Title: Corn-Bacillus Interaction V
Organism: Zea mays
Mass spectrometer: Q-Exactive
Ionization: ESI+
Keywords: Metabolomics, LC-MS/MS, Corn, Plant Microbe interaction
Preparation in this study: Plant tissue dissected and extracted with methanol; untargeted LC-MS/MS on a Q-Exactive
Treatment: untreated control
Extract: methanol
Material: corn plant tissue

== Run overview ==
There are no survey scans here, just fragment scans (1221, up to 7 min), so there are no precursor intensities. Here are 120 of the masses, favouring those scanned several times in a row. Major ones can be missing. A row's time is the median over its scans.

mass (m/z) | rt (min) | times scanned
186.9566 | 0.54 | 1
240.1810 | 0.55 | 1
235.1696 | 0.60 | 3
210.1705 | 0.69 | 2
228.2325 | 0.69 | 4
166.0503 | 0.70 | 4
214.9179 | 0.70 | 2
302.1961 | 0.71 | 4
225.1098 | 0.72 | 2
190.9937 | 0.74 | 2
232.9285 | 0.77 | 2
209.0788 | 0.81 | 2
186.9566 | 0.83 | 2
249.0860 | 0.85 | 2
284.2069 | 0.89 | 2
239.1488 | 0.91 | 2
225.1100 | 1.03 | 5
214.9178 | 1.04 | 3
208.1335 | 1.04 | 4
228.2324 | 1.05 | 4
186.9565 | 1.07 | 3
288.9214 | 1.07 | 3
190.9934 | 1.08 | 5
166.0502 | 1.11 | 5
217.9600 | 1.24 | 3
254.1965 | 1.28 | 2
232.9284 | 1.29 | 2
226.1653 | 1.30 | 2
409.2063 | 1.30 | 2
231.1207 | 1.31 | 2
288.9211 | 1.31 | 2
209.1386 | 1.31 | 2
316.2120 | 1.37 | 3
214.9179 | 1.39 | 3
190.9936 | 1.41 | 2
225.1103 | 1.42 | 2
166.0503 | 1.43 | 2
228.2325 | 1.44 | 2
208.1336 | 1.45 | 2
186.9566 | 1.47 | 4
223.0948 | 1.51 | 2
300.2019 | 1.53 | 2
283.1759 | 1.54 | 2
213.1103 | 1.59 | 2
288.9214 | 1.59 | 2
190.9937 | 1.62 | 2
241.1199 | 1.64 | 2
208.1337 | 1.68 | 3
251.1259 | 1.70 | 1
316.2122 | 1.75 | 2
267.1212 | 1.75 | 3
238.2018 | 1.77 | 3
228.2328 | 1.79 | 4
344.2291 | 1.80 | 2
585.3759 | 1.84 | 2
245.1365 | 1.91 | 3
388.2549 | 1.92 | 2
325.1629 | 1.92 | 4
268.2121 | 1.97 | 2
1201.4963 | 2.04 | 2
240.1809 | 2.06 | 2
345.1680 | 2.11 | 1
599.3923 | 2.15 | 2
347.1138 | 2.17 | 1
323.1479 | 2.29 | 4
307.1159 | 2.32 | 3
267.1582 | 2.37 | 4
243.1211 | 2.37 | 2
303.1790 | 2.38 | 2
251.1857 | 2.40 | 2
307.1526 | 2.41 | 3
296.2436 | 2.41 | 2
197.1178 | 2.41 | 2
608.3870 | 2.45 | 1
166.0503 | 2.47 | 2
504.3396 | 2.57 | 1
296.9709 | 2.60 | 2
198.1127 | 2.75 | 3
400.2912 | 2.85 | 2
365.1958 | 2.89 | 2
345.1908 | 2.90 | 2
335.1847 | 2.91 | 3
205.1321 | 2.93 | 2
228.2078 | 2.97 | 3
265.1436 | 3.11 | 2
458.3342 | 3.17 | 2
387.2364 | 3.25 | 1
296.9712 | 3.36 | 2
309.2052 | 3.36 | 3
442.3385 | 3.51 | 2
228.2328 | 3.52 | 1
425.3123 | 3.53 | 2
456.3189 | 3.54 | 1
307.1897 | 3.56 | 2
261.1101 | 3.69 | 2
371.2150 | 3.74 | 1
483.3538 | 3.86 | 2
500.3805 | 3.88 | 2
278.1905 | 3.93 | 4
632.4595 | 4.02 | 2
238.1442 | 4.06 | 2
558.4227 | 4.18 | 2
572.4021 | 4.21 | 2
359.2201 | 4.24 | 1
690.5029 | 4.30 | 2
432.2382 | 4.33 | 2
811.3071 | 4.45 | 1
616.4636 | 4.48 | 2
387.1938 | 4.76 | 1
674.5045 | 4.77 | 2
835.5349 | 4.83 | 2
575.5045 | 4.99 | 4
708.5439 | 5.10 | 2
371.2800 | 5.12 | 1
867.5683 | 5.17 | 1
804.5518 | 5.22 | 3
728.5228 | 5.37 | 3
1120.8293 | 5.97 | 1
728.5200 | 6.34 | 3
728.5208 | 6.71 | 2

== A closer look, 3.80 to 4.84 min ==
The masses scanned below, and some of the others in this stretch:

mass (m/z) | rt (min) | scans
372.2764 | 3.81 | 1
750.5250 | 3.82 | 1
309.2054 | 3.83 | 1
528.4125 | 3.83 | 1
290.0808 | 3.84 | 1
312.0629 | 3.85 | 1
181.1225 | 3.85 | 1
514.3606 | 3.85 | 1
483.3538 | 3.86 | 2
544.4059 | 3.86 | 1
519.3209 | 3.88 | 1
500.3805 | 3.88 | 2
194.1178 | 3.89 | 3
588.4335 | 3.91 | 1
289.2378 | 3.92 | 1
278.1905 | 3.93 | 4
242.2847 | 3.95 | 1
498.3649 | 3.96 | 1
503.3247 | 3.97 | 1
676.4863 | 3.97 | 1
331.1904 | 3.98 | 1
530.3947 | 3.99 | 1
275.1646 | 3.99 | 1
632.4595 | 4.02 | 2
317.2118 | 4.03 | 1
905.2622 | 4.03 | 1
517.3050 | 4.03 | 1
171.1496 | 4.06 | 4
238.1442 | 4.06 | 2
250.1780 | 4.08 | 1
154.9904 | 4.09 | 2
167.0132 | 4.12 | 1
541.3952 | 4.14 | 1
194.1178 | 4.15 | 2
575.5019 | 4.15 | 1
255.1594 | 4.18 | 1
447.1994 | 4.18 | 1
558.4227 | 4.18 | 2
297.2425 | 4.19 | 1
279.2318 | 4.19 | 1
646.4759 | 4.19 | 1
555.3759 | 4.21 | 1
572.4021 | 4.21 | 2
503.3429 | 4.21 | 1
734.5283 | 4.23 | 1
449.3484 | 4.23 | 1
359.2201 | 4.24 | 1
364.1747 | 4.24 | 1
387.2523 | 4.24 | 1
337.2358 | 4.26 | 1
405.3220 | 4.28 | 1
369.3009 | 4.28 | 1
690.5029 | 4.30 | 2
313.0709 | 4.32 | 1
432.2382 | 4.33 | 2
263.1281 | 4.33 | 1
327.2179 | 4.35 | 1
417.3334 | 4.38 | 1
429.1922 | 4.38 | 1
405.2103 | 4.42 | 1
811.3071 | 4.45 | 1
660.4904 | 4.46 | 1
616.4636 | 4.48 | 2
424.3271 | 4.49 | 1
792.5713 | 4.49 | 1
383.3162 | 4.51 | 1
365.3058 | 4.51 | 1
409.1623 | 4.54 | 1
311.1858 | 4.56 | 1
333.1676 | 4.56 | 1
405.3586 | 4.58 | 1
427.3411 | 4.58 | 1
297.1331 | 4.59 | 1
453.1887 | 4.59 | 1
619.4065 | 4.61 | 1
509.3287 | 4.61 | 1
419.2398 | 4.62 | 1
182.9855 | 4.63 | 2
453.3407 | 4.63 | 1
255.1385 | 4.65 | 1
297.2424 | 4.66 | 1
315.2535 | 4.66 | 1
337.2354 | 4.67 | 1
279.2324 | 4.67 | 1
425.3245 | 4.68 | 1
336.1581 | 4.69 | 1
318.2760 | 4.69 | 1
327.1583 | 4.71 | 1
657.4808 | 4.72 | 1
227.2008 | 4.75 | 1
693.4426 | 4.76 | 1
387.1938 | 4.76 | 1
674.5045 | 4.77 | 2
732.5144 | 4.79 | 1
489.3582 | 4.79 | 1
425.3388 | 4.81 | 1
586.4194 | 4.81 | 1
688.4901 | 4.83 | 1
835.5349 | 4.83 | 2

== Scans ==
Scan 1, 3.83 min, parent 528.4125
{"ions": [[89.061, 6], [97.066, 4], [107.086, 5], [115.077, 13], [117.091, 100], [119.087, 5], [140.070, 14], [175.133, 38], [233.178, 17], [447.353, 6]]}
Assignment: Ion C26H58NO9+, likely [M+NH4]+ of C26H54O9; structure open.
Structure candidates for C26H54O9 [M+NH4]+, most likely first: CCOC(C)COC(C)COC(C)COC(C)COC(C)COC(C)COC(C)COC(C)CO, p=24%; CCOCC(C)OCC(C)OCC(C)OCC(C)OCC(C)OCC(C)OCC(C)OCC(C)O, p=17%; none of these, p=59%
Assigned peaks: 175.133 C9H19O3+; 117.091 C6H13O2+; 115.077 C6H11O2+; 107.086 C8H11+; 97.066 C6H9O+; 89.061 C4H9O2+

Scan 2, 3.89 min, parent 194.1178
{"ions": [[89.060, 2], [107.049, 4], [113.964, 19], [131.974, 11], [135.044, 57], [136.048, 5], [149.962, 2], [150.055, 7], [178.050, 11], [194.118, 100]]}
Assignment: Ion C11H16NO2+, likely [M+H]+ of C11H15NO2; structure open.
Assigned peaks: 194.118 C11H16NO2+ precursor; 150.055 C8H8NO2+; 135.044 C8H7O2+; 107.049 C7H7O+

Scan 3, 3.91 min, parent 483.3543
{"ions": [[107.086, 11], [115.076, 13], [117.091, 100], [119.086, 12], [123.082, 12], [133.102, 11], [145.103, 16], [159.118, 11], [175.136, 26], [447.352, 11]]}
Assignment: [M+H]+ of C24H50O9; probably PPG (8), CC(O)COC(C)COC(C)COC(C)COC(C)COC(C)COC(C)COC(C)CO or a near isomer.
Structure candidates for C24H50O9 [M+H]+, most likely first: PPG (8), CC(O)COC(C)COC(C)COC(C)COC(C)COC(C)COC(C)COC(C)CO, p=31%; CC(O)COC(C)COC(C)COC(C)COCC(C)OCC(C)OCC(C)OCC(C)O, p=6%; none of these, p=63%
Assigned peaks: 145.103 C11H13+; 133.102 C10H13+; 123.082 C8H11O+; 119.086 C9H11+; 117.091 C6H13O2+; 115.076 C6H11O2+; 107.086 C8H11+

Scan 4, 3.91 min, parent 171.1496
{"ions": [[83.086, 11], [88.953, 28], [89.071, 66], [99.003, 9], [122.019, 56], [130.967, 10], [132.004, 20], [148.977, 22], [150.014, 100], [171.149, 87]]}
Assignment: Tentative composition C9H19N2O+. The call may need more than this one scan. Much of the strong signal is not assigned to this ion.

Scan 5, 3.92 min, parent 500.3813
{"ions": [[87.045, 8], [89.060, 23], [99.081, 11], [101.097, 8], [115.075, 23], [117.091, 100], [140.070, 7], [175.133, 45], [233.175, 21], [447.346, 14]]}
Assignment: Elutes with scan 3, and together they fit one molecule, C24H50O9, as [M+H]+ there and [M+NH4]+ here. [M+NH4]+ of C24H50O9; probably PPG (8), CC(O)COC(C)COC(C)COC(C)COC(C)COC(C)COC(C)COC(C)CO or a near isomer. Class: Organooxygen compounds. A better scan would help confirm this.
Structure candidates for C24H50O9 [M+NH4]+, most likely first: PPG (8), CC(O)COC(C)COC(C)COC(C)COC(C)COC(C)COC(C)COC(C)CO, p=37%; CC(O)COC(C)COC(C)COC(C)COCC(C)OCC(C)OCC(C)OCC(C)O, p=9%; OCCCOCCCOCCCOCCCOCCCOCCCOCCCOCCCO, p=6%; none of these, p=48%
Assigned peaks: 233.175 C12H25O4+; 175.133 C9H19O3+; 117.091 C6H13O2+; 115.075 C6H11O2+; 101.097 C6H13O+; 99.081 C6H11O+; 89.060 C4H9O2+; 87.045 C4H7O2+

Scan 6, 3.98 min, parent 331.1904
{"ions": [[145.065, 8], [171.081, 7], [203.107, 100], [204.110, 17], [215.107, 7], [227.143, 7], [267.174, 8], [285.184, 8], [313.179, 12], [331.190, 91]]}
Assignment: [M+H]+ of C20H26O4; best candidate, uncertain: 15-Hydroxy-7-oxodehydroabietic acid, CC(C)(O)c1ccc2c(c1)C(=O)CC1C(C)(C(=O)O)CCCC21C.
Structure candidates for C20H26O4 [M+H]+, most likely first: 15-Hydroxy-7-oxodehydroabietic acid, CC(C)(O)c1ccc2c(c1)C(=O)CC1C(C)(C(=O)O)CCCC21C, p=61%; none of these, p=39%
Assigned peaks: 331.190 C20H27O4+ precursor; 313.179 C20H25O3+; 285.184 C19H25O2+; 267.174 C19H23O+; 227.143 C16H19O+; 215.107 C14H15O2+; 203.107 C13H15O2+; 171.081 C12H11O+; 145.065 C10H9O+

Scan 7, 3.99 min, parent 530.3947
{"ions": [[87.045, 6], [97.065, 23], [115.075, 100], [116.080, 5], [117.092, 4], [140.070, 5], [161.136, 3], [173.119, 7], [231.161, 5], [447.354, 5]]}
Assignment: Tentative formulas, best first: C31H52N3O4+ 0.13. By mass alone: 87.045 C4H7O2+.

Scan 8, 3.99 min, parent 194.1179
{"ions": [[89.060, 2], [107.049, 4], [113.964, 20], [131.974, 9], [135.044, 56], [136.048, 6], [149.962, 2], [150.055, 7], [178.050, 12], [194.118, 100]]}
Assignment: Ion C11H16NO2+, likely [M+H]+ of C11H15NO2; structure open.
Assigned peaks: 194.118 C11H16NO2+ precursor; 150.055 C8H8NO2+; 135.044 C8H7O2+; 107.049 C7H7O+

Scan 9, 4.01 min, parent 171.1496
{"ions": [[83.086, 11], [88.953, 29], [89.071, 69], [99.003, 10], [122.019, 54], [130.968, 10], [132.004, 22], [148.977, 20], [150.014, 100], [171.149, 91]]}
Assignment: Tentative composition C9H19N2O+. The call may need more than this one scan. Much of the strong signal is not assigned to this ion.

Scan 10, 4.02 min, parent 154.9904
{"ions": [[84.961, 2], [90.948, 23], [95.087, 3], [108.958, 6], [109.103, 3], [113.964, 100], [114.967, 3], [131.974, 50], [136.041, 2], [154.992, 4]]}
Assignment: Reads as inorganic or metal-containing ion.

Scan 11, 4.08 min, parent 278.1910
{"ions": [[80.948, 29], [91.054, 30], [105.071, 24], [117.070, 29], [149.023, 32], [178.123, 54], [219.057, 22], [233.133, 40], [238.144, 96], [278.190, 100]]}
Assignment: The ion is C20H24N+.

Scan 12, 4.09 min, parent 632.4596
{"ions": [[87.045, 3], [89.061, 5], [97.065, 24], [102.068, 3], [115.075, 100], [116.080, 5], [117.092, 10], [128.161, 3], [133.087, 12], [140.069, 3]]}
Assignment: Ion C30H66NO12+, likely [M+NH4]+ of C30H62O12; structure open. A better scan would help confirm this.
Assigned peaks: 117.092 C6H13O2+; 115.075 C6H11O2+; 97.065 C6H9O+; 89.061 C4H9O2+

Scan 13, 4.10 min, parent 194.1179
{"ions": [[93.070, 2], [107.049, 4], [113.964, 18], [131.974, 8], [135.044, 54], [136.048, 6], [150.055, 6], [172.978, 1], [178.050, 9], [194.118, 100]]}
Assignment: Ion C11H16NO2+, likely [M+H]+ of C11H15NO2; structure open.
Assigned peaks: 194.118 C11H16NO2+ precursor; 150.055 C8H8NO2+; 135.044 C8H7O2+; 107.049 C7H7O+

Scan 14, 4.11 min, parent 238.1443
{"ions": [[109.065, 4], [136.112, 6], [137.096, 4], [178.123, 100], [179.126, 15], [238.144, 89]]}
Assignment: Ion C13H20NO3+, likely [M+H]+ of C13H19NO3; structure open.
Assigned peaks: 238.144 C13H20NO3+ precursor; 178.123 C11H16NO+; 136.112 C9H14N+; 109.065 C7H9O+

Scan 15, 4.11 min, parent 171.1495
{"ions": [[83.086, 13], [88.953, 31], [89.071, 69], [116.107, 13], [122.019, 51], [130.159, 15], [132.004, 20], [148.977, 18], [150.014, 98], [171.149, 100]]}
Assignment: Tentative composition C9H19N2O+. May be an in-source fragment. Much of the strong signal is not assigned to this ion.

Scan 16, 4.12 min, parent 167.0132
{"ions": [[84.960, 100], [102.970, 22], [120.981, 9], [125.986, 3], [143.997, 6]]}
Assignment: Reads as inorganic or metal-containing ion.

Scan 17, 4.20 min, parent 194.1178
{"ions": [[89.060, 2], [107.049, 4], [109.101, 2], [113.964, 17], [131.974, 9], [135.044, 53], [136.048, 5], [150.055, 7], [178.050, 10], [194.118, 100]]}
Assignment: Ion C11H16NO2+, likely [M+H]+ of C11H15NO2; structure open.
Assigned peaks: 194.118 C11H16NO2+ precursor; 150.055 C8H8NO2+; 135.044 C8H7O2+; 107.049 C7H7O+

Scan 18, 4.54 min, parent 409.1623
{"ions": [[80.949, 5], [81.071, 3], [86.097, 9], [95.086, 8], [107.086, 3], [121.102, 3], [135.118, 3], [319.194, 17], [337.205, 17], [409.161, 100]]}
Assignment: By mass alone: 135.118 C10H15+, 121.102 C9H13+, 107.086 C8H11+, 95.086 C7H11+, 86.097 C5H12N+, 81.071 C6H9+. Often a marker: 86.097 (leucine or isoleucine immonium); isomers are possible.

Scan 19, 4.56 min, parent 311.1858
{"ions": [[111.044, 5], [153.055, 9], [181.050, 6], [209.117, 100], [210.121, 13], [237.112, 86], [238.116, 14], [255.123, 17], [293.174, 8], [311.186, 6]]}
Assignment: Ion C17H27O5+, likely [M+H]+ of C17H26O5; structure open.
Assigned peaks: 311.186 C17H27O5+ precursor; 293.174 C17H25O4+; 255.123 C13H19O5+; 237.112 C13H17O4+; 209.117 C12H17O3+; 181.050 C9H9O4+; 153.055 C8H9O3+; 111.044 C6H7O2+

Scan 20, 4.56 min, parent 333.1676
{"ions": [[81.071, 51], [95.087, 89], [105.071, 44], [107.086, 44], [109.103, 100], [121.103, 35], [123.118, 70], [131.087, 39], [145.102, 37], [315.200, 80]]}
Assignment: Appears at about the same time as scan 19, and together they fit one molecule, C17H26O5, as [M+H]+ there and [M+Na]+ here. Going by this scan only: By mass alone: 145.102 C11H13+, 131.087 C10H11+, 123.118 C9H15+, 121.103 C9H13+, 109.103 C8H13+, 107.086 C8H11+, 105.071 C8H9+, 95.087 C7H11+, 81.071 C6H9+.

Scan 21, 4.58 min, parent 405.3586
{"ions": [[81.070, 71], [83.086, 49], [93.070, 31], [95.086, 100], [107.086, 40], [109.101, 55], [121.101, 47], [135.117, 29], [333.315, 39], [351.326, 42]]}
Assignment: Tentative formulas, best first: C23H49O5+ 0.29. Precursor loses 3 H2O to 351.326. By mass alone: 135.117 C10H15+, 121.101 C9H13+, 109.101 C8H13+, 107.086 C8H11+, 95.086 C7H11+, 93.070 C7H9+, 83.086 C6H11+, 81.070 C6H9+.

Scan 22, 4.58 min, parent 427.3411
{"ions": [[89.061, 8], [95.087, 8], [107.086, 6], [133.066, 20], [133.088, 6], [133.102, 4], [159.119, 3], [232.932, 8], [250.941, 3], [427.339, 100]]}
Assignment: By mass alone: 133.102 C10H13+, 107.086 C8H11+, 95.087 C7H11+, 89.061 C4H9O2+. Often a marker: 89.061 (polyethylene glycol unit); isomers are possible.

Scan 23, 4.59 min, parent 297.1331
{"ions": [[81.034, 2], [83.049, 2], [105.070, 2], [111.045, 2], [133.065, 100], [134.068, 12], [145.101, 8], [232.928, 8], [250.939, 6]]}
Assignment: Ion C15H21O6+, likely [M+H]+ of C15H20O6; structure open.
Assigned peaks: 145.101 C11H13+; 133.065 C9H9O+

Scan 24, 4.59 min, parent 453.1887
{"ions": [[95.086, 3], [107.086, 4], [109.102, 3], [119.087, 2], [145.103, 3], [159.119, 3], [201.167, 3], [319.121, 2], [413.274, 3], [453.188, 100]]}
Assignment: Ion C24H30NaO7+, likely [M+Na]+ of C24H30O7; structure open. This ion alone may not settle the call.
Assigned peaks: 453.188 C24H30NaO7+ precursor; 119.087 C9H11+; 109.102 C8H13+; 107.086 C8H11+; 95.086 C7H11+

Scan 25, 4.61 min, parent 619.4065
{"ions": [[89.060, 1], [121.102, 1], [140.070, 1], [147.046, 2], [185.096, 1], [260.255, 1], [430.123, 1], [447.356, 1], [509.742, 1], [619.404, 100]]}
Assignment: The ion is C30H60NaO11+. This ion alone may not settle the call.

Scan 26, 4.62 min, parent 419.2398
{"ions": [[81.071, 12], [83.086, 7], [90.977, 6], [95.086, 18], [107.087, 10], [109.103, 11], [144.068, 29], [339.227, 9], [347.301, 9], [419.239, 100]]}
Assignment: The ion is C22H36NaO6+. This ion alone may not settle the call.
Assigned peaks: 419.239 C22H36NaO6+ precursor; 339.227 C21H32NaO2+; 109.103 C8H13+; 107.087 C8H11+; 95.086 C7H11+; 83.086 C6H11+; 81.071 C6H9+

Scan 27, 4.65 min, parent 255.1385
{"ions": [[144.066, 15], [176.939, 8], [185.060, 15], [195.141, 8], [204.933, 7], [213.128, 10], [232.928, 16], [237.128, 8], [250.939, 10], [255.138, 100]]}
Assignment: Ion C17H19O2+, likely [M+H]+ of C17H18O2; structure open.

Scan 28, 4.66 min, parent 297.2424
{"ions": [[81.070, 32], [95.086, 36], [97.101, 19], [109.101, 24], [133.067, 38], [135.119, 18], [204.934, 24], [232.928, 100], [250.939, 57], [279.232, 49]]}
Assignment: The ion is C18H33O3+. Much of the strong signal is not assigned to this ion.

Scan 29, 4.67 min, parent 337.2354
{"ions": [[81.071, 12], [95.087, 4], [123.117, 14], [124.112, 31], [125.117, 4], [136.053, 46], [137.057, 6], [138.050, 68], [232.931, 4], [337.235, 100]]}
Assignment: Tentative composition C18H34NaO4+.

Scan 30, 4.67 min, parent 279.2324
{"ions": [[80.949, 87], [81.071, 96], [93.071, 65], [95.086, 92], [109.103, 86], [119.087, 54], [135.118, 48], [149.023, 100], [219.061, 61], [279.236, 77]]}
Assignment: The ion is C18H31O2+.
Assigned peaks: 135.118 C10H15+; 119.087 C9H11+; 109.103 C8H13+; 95.086 C7H11+; 93.071 C7H9+; 81.071 C6H9+

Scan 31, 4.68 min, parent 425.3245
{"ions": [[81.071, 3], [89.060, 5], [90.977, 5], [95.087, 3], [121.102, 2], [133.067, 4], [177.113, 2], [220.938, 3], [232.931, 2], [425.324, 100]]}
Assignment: Ion C23H46NaO5+, likely [M+Na]+ of C23H46O5; structure open.

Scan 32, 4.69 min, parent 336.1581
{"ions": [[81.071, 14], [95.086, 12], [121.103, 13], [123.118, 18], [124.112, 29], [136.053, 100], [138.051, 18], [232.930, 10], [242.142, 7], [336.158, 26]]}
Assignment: Tentative formulas, best first: C14H27NO6P+ 0.31. By mass alone: 124.112 C8H14N+, 123.118 C9H15+, 121.103 C9H13+, 95.086 C7H11+, 81.071 C6H9+.

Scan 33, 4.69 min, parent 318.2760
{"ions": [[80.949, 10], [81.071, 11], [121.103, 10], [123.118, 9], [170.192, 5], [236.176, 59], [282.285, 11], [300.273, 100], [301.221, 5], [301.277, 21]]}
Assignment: By mass alone: 123.118 C9H15+, 81.071 C6H9+.

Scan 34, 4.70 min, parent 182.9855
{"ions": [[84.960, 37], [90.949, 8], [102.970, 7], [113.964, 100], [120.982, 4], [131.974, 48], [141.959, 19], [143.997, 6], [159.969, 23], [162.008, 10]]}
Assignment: Reads as inorganic or metal-containing ion.

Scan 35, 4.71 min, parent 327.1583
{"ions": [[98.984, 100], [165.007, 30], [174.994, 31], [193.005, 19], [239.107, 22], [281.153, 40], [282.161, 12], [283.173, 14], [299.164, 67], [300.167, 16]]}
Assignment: Tentative composition C20H23O4+.

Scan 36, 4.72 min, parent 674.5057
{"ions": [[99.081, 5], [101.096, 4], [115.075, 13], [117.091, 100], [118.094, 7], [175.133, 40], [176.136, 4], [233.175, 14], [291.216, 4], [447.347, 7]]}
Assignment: [M+NH4]+ of C33H68O12, probably PPG (11), CC(O)COC(C)COC(C)COC(C)COC(C)COC(C)COC(C)COC(C)COC(C)COC(C)COC(C)CO.
Structure candidates for C33H68O12 [M+NH4]+, most likely first: PPG (11), CC(O)COC(C)COC(C)COC(C)COC(C)COC(C)COC(C)COC(C)COC(C)COC(C)COC(C)CO, p=71%; none of these, p=29%
Assigned peaks: 233.175 C12H25O4+; 175.133 C9H19O3+; 117.091 C6H13O2+; 115.075 C6H11O2+; 101.096 C6H13O+; 99.081 C6H11O+

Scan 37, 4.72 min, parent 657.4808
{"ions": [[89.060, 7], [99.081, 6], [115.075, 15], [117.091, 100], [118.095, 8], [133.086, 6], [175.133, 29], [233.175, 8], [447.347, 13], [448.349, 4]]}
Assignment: Comes out with scan 36, and together they fit one molecule, C33H68O12, as [M+NH4]+ there and [M+H]+ here. [M+H]+ of C33H68O12, probably PPG (11), CC(O)COC(C)COC(C)COC(C)COC(C)COC(C)COC(C)COC(C)COC(C)COC(C)COC(C)CO.
Structure candidates for C33H68O12 [M+H]+, most likely first: PPG (11), CC(O)COC(C)COC(C)COC(C)COC(C)COC(C)COC(C)COC(C)COC(C)COC(C)COC(C)CO, p=87%; none of these, p=13%
Assigned peaks: 233.175 C12H25O4+; 175.133 C9H19O3+; 133.086 C6H13O3+; 117.091 C6H13O2+; 115.075 C6H11O2+; 99.081 C6H11O+; 89.060 C4H9O2+

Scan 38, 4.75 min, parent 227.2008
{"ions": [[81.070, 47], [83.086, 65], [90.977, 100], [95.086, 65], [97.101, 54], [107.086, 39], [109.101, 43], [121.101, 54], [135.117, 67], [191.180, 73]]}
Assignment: Ion C14H27O2+, likely [M+H]+ of C14H26O2; structure open.
Assigned peaks: 191.180 C14H23+; 121.101 C9H13+; 109.101 C8H13+; 107.086 C8H11+; 97.101 C7H13+; 95.086 C7H11+; 83.086 C6H11+; 81.070 C6H9+

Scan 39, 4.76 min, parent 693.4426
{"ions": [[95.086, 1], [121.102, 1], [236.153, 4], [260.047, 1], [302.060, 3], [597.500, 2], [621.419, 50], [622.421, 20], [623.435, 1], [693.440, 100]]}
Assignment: Ion C33H66NaO13+, likely [M+Na]+ of C33H66O13; structure open. This ion alone may not settle the call.

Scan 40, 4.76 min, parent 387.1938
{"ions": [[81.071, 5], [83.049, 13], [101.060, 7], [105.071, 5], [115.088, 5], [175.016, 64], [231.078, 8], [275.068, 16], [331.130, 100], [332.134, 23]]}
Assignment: Precursor loses C4H8 to 331.130. By mass alone: 115.088 C5H11N2O+, 105.071 C8H9+, 81.071 C6H9+.

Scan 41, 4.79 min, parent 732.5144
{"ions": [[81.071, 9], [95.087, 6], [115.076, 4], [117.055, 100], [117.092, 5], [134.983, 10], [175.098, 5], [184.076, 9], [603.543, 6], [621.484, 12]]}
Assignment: Tentative formulas, best first: C39H75NO9P+ 0.17. By mass alone: 117.092 C6H13O2+, 117.055 C5H9O3+, 95.087 C7H11+, 81.071 C6H9+.

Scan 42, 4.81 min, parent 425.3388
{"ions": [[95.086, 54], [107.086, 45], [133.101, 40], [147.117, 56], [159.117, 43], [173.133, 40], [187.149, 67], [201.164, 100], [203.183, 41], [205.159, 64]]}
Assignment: Tentative formulas, best first: C24H45N2O4+ 0.25; C29H45O2+ 0.12. By mass alone: 173.133 C13H17+, 159.117 C12H15+, 147.117 C11H15+, 133.101 C10H13+, 107.086 C8H11+, 95.086 C7H11+.

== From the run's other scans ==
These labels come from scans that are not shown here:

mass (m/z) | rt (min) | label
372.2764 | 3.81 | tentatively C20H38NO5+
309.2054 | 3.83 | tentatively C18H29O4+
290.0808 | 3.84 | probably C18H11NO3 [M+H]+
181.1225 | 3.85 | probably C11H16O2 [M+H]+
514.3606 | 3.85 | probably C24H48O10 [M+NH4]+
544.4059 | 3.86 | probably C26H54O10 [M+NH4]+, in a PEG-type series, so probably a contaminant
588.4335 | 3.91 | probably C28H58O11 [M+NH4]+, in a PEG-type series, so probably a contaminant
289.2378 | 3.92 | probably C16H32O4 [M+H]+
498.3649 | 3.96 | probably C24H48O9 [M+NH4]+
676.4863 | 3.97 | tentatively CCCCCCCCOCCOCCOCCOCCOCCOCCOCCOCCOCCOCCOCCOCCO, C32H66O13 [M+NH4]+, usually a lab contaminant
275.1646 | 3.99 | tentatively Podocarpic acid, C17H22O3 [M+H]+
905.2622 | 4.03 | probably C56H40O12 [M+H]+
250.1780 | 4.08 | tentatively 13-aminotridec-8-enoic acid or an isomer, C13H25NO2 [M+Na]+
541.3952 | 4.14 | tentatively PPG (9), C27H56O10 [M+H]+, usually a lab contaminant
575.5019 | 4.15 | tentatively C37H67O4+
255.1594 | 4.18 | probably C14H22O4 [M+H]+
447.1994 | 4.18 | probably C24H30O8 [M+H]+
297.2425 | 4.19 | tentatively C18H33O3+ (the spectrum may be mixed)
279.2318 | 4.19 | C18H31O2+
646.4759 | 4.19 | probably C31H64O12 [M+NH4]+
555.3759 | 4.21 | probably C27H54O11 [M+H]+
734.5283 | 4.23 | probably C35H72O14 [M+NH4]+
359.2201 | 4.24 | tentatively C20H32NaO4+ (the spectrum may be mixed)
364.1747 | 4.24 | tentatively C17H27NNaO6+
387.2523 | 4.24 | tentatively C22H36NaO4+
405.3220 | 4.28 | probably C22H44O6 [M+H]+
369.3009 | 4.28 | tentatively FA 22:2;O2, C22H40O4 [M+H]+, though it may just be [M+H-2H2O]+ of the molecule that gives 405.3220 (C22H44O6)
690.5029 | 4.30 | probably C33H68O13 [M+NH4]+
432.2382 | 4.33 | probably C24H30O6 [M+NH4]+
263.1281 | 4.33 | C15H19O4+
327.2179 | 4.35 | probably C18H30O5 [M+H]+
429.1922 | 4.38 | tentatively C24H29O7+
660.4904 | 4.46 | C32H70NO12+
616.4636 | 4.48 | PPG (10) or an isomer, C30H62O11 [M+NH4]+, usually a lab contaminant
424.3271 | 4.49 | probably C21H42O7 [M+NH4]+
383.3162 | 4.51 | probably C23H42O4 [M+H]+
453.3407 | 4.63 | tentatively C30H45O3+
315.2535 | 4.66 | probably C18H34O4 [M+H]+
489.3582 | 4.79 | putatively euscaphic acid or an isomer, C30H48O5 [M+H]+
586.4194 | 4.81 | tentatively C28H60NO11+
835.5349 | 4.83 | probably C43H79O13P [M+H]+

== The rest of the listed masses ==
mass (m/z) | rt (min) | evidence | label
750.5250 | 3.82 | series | likely a PEG-type polymer or detergent, in a series with steps of C2H4O
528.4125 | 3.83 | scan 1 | probably C26H54O9 [M+NH4]+
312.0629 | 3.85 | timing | probably [M+Na]+ of the molecule that gives 290.0808 (C18H11NO3)
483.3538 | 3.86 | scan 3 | likely PPG (8) or an isomer, C24H50O9 [M+H]+, usually a lab contaminant
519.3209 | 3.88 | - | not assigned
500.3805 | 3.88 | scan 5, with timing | probably [M+NH4]+ of the molecule that gives 483.3538 (likely PPG (8) or an isomer), usually a lab contaminant
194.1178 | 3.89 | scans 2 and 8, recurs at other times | probably C11H15NO2 [M+H]+ (perhaps background, or a peak's tail)
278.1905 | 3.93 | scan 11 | probably C20H24N+
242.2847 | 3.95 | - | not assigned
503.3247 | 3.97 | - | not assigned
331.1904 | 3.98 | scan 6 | tentatively 15-Hydroxy-7-oxodehydroabietic acid, C20H26O4 [M+H]+
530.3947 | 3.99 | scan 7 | not assigned
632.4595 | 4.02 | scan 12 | probably C30H62O12 [M+NH4]+, in a PEG-type series, so probably a contaminant
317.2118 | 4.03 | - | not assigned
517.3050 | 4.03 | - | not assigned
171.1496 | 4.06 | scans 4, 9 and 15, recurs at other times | tentatively C9H19N2O+ (the spectrum may be mixed) (perhaps background, or a peak's tail)
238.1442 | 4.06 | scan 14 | probably C13H19NO3 [M+H]+
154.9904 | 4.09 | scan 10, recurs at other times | probably an inorganic or metal-containing ion (perhaps background, or a peak's tail)
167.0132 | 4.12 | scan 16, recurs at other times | probably an inorganic or metal-containing ion (perhaps background, or a peak's tail)
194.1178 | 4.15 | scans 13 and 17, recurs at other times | probably C11H15NO2 [M+H]+ (perhaps background, or a peak's tail)
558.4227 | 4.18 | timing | probably [M+NH4]+ of the molecule that gives 541.3952 (tentatively PPG (9)), usually a lab contaminant
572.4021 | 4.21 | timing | probably [M+NH4]+ of the molecule that gives 555.3759 (C27H54O11)
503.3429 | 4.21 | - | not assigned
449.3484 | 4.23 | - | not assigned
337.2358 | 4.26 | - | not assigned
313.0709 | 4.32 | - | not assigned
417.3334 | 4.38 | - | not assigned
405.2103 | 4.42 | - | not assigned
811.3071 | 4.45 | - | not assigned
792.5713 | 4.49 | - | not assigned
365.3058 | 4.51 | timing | probably [M+H-H2O]+ of the molecule that gives 383.3162 (C23H42O4)
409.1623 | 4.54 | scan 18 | not assigned
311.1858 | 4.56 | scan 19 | probably C17H26O5 [M+H]+
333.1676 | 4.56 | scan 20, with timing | probably [M+Na]+ of the molecule that gives 311.1858 (C17H26O5)
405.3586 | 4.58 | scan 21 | not assigned
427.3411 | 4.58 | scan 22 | not assigned
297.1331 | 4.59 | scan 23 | probably C15H20O6 [M+H]+
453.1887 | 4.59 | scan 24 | probably C24H30O7 [M+Na]+
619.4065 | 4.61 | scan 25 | probably C30H60NaO11+
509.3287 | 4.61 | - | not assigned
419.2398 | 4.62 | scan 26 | probably C22H36NaO6+
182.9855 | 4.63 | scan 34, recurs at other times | probably an inorganic or metal-containing ion (perhaps background, or a peak's tail)
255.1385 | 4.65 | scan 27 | probably C17H18O2 [M+H]+
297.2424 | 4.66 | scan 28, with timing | probably [M+H-H2O]+ of the molecule that gives 315.2535 (C18H34O4)
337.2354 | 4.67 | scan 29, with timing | probably [M+Na]+ of the molecule that gives 315.2535 (C18H34O4)
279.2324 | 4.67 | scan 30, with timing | probably [M+H-2H2O]+ of the molecule that gives 315.2535 (C18H34O4)
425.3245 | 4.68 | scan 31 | probably C23H46O5 [M+Na]+
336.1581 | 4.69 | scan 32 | not assigned
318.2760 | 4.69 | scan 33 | not assigned
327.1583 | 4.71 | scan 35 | tentatively C20H23O4+
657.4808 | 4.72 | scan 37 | likely PPG (11), C33H68O12 [M+H]+, usually a lab contaminant
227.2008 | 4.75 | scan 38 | probably C14H26O2 [M+H]+
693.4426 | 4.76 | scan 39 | probably C33H66O13 [M+Na]+
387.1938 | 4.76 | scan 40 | not assigned
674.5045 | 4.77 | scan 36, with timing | probably [M+NH4]+ of the molecule that gives 657.4808 (likely PPG (11)), usually a lab contaminant
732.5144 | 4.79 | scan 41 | not assigned
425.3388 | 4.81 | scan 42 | not assigned
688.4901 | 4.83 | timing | probably [M+NH4]+ of the molecule that gives 693.4426 (C33H66O13)

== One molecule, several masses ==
- At 3.84 min, 2 masses probably come from one molecule, C18H11NO3: 290.0808 [M+H]+ and 312.0629 [M+Na]+.
- At 3.86 min, 2 masses probably come from one molecule, likely PPG (8) or an isomer (C24H50O9), usually a lab contaminant: 483.3538 [M+H]+ and 500.3805 [M+NH4]+.
- At 4.14 min, 2 masses probably come from one molecule, tentatively PPG (9) (C27H56O10), usually a lab contaminant: 541.3952 [M+H]+ and 558.4227 [M+NH4]+.
- At 4.21 min, 2 masses probably come from one molecule, C27H54O11: 555.3759 [M+H]+ and 572.4021 [M+NH4]+.
- At 4.51 min, 2 masses probably come from one molecule, C23H42O4: 383.3162 [M+H]+ and 365.3058 [M+H-H2O]+.
- At 4.56 min, 2 masses probably come from one molecule, C17H26O5: 311.1858 [M+H]+ and 333.1676 [M+Na]+.
- At 4.66 min, 4 masses probably come from one molecule, C18H34O4: 315.2535 [M+H]+, 337.2354 [M+Na]+, 297.2424 [M+H-H2O]+ and 279.2324 [M+H-2H2O]+.
- At 4.72 min, 2 masses probably come from one molecule, likely PPG (11) (C33H68O12), usually a lab contaminant: 657.4808 [M+H]+ and 674.5045 [M+NH4]+.
- At 4.76 min, 2 masses probably come from one molecule, C33H66O13: 693.4426 [M+Na]+ and 688.4901 [M+NH4]+.